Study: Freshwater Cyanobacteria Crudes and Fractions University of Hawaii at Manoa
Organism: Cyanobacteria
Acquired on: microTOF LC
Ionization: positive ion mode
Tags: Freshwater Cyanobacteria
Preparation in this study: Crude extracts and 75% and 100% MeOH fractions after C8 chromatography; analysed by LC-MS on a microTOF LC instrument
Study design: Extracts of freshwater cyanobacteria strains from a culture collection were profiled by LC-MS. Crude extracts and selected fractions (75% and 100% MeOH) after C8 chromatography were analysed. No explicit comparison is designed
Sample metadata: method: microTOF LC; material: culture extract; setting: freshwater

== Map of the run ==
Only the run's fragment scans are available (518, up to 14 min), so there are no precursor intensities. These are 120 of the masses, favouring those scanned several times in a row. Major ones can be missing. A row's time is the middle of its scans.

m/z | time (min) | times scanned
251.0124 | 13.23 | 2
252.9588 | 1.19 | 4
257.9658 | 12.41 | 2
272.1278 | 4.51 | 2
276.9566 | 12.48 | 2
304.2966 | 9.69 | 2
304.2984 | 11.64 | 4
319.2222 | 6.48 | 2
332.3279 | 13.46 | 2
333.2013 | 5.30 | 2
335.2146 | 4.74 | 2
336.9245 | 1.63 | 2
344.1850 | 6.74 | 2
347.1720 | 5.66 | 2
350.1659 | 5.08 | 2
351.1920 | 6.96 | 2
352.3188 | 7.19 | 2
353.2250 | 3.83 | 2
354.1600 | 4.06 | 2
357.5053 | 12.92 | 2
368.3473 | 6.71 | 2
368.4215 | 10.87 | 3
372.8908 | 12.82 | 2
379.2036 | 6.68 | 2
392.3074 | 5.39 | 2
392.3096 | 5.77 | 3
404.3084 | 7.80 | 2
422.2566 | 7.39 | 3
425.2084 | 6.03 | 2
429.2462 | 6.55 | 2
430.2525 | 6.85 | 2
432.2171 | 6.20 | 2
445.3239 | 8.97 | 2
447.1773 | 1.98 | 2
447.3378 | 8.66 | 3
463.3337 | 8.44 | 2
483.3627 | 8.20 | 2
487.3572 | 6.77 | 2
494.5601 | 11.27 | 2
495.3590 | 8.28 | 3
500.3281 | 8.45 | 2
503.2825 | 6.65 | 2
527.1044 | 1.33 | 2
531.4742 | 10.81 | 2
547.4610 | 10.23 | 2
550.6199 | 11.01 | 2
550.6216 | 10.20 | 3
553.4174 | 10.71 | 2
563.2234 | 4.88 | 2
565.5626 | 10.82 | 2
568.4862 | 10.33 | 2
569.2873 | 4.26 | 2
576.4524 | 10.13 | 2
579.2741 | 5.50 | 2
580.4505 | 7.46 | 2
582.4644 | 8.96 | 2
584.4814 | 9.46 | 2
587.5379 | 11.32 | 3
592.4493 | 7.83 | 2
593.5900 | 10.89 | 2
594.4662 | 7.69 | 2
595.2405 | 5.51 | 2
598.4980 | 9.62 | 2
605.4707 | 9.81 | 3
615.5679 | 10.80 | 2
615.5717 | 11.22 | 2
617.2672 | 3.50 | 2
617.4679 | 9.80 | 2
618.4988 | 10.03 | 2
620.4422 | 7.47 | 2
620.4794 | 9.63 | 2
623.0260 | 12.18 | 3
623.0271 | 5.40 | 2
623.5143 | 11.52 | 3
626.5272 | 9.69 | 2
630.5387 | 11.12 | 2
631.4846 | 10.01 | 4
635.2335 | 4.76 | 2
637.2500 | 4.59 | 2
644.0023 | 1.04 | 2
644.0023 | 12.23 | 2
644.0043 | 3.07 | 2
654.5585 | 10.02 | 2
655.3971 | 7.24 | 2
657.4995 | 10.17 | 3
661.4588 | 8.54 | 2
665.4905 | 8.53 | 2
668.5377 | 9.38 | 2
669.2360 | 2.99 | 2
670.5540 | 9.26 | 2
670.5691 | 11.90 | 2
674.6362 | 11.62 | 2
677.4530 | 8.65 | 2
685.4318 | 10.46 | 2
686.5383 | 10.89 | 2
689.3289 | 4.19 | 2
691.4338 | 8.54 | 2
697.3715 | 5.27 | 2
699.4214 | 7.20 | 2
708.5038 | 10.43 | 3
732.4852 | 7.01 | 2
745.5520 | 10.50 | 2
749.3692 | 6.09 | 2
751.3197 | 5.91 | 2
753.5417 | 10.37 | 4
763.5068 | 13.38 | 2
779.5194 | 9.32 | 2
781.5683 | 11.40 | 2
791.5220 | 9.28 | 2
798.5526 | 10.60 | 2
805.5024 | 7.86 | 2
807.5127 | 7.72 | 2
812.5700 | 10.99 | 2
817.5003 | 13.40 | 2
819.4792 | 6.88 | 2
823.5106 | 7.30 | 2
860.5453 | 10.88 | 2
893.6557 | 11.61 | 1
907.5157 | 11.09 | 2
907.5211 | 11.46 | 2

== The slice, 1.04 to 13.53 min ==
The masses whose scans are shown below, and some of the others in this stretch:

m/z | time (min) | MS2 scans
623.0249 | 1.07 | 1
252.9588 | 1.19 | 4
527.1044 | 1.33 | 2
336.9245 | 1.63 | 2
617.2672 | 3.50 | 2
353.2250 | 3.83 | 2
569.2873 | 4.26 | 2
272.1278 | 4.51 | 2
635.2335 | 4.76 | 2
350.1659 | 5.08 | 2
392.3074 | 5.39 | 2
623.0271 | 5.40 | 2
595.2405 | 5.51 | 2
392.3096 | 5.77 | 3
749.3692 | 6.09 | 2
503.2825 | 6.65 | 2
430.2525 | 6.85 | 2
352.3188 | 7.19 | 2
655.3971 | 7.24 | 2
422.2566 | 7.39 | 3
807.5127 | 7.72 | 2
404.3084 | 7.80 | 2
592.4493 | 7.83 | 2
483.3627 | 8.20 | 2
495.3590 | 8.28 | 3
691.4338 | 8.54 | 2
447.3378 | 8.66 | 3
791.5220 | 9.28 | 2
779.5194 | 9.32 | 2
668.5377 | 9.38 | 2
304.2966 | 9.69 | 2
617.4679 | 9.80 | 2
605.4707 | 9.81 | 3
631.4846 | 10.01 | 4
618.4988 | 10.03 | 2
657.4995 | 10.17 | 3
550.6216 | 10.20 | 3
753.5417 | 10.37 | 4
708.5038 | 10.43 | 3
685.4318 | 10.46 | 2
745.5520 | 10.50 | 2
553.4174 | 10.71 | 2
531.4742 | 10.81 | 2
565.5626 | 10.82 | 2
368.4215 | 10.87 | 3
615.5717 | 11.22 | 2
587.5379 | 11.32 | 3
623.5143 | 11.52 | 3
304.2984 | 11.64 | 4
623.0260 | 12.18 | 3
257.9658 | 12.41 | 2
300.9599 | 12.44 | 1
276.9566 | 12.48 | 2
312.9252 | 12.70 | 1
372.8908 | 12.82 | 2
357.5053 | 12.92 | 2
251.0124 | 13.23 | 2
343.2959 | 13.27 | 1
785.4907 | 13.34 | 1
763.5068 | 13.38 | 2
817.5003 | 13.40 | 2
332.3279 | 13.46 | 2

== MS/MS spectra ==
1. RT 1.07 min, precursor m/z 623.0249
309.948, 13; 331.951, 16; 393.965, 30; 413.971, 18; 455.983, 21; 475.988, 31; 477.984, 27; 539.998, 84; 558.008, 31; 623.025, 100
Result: Likely inorganic or metal-containing ion. (p = 0.80)

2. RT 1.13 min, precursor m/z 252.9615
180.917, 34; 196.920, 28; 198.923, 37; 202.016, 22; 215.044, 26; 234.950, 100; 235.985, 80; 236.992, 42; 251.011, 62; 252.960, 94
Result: Likely inorganic or metal-containing ion. (p = 0.65)

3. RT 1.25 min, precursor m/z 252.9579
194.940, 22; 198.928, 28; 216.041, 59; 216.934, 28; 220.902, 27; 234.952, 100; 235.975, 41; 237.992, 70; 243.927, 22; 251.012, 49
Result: Likely inorganic or metal-containing ion. (p = 0.65)

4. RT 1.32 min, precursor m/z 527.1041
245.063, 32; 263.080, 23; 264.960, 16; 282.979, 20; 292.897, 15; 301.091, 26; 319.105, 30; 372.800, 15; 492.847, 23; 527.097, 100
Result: Likely inorganic or metal-containing ion. (p = 0.65)

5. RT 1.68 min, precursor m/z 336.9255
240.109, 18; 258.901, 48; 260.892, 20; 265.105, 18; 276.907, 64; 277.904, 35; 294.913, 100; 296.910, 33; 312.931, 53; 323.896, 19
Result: Likely inorganic or metal-containing ion. (p = 0.65)

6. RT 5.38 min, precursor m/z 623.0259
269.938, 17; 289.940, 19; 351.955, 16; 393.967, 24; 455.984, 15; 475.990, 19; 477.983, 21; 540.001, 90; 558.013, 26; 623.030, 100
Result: Likely inorganic or metal-containing ion. (p = 0.65)

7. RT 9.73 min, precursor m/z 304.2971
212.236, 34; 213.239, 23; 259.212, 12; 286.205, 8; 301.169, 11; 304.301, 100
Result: Ion formula probably C21H38N+.

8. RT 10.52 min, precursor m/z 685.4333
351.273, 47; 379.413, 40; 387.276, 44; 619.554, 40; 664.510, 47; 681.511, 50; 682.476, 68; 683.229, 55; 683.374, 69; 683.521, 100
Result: Ion formula probably C42H63NaO4P+. Another ion of the same compound would help confirm this. Much of the strong signal is not assigned to this ion.

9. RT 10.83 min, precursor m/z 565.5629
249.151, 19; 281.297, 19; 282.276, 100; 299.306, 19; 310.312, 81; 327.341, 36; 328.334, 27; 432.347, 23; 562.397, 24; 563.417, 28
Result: Ion formula probably C36H73N2O2+. This scan alone may not settle the call. Much of the strong signal is not assigned to this ion.

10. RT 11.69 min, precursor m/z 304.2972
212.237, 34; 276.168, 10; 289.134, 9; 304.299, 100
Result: Ion formula probably C21H38N+. (p = 0.55).
Fragment ions: 212.237 C14H30N+ (C7H8 lost) | 304.299 C21H38N+ precursor

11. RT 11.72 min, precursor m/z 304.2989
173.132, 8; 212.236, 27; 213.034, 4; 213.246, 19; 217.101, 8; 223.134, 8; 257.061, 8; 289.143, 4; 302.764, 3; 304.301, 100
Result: Ion formula probably C21H38N+.

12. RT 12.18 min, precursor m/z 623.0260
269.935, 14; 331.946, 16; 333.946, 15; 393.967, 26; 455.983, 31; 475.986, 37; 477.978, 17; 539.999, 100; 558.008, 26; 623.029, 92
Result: Likely inorganic or metal-containing ion. (p = 0.65)

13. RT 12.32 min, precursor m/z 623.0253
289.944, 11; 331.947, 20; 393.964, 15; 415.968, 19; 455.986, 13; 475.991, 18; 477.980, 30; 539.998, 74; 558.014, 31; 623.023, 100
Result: Likely inorganic or metal-containing ion. (p = 0.65)

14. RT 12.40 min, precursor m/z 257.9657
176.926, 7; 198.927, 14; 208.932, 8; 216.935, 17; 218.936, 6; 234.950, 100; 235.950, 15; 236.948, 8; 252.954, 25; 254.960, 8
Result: Likely inorganic or metal-containing ion. (p = 0.80)

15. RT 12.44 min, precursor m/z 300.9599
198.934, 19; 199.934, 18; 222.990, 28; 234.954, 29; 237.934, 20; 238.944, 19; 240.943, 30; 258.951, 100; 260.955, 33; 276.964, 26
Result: Likely inorganic or metal-containing ion. (p = 0.65)

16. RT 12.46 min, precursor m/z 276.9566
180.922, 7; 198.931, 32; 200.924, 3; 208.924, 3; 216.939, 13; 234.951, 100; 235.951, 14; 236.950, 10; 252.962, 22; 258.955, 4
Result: Likely inorganic or metal-containing ion. (p = 0.80)

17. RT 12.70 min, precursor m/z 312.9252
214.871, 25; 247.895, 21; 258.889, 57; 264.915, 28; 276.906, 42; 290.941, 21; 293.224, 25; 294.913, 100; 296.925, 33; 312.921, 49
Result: Likely inorganic or metal-containing ion. (p = 0.65)

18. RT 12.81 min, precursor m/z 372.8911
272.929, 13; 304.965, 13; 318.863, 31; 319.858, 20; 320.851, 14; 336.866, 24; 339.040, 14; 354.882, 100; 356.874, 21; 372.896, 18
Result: Likely inorganic or metal-containing ion. (p = 0.65)

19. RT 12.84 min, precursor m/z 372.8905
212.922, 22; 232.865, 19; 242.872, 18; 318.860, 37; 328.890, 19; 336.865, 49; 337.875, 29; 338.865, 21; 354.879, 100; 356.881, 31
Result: Likely inorganic or metal-containing ion. (p = 0.65)

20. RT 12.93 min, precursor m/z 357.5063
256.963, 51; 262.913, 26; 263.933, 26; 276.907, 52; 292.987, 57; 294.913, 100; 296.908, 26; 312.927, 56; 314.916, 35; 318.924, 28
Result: Likely inorganic or metal-containing ion. (p = 0.65)

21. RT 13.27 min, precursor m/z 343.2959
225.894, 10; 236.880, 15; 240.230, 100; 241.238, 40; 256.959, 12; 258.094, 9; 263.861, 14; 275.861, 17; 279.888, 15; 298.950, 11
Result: Ion formula probably C19H39N2O3+. Much of the strong signal is not assigned to this ion.

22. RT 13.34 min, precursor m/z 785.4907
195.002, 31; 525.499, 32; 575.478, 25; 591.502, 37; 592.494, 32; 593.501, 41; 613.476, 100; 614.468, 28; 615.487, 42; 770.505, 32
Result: Ion formula probably C40H75NaO11P+. Another ion of the same compound would help confirm this.

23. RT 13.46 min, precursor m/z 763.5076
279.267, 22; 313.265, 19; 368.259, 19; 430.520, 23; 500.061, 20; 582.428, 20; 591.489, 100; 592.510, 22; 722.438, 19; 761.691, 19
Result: Ion formula probably C40H76O11P+. This scan alone may not settle the call.

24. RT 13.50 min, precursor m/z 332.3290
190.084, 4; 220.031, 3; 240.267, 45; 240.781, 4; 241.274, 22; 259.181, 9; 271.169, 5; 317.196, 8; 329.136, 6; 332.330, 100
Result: Ion formula probably C23H42N+.

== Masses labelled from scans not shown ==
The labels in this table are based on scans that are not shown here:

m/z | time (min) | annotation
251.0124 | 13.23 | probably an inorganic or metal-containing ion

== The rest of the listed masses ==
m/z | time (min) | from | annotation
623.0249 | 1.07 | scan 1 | probably an inorganic or metal-containing ion
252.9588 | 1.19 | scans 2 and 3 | probably an inorganic or metal-containing ion
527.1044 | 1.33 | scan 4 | probably an inorganic or metal-containing ion
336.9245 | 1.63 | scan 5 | probably an inorganic or metal-containing ion
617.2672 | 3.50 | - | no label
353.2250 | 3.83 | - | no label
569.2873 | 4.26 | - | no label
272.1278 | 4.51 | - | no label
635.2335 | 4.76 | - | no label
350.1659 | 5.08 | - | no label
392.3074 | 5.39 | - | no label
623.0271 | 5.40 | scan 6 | probably an inorganic or metal-containing ion
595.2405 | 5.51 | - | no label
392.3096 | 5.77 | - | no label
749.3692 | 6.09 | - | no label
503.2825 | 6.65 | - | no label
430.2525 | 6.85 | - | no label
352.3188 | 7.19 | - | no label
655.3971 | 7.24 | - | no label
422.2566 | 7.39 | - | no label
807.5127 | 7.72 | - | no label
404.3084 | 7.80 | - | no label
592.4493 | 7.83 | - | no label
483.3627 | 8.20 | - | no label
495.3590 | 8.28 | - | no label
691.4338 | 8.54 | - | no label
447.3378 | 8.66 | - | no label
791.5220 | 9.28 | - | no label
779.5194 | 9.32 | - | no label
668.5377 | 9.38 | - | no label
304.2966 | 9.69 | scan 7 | tentatively C21H38N+
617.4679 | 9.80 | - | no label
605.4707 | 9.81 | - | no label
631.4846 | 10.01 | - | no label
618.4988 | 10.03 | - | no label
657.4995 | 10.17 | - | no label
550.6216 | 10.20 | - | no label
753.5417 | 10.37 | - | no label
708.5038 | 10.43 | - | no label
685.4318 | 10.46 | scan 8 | tentatively C42H63NaO4P+ (the spectrum may be mixed)
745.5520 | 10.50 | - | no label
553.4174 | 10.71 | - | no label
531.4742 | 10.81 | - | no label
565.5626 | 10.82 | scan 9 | tentatively C36H73N2O2+ (the spectrum may be mixed)
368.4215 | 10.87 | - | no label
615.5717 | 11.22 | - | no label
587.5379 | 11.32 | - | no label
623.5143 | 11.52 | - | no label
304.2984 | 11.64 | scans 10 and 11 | tentatively C21H38N+
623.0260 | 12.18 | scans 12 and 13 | probably an inorganic or metal-containing ion
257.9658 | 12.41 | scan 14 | probably an inorganic or metal-containing ion
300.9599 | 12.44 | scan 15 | probably an inorganic or metal-containing ion
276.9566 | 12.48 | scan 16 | probably an inorganic or metal-containing ion
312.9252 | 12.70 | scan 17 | probably an inorganic or metal-containing ion
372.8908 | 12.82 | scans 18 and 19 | probably an inorganic or metal-containing ion
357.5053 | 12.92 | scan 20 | probably an inorganic or metal-containing ion
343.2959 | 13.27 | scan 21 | tentatively C19H39N2O3+ (the spectrum may be mixed)
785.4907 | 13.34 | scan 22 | tentatively C40H75NaO11P+
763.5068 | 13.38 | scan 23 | tentatively C40H76O11P+
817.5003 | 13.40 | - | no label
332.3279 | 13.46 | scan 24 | tentatively C23H42N+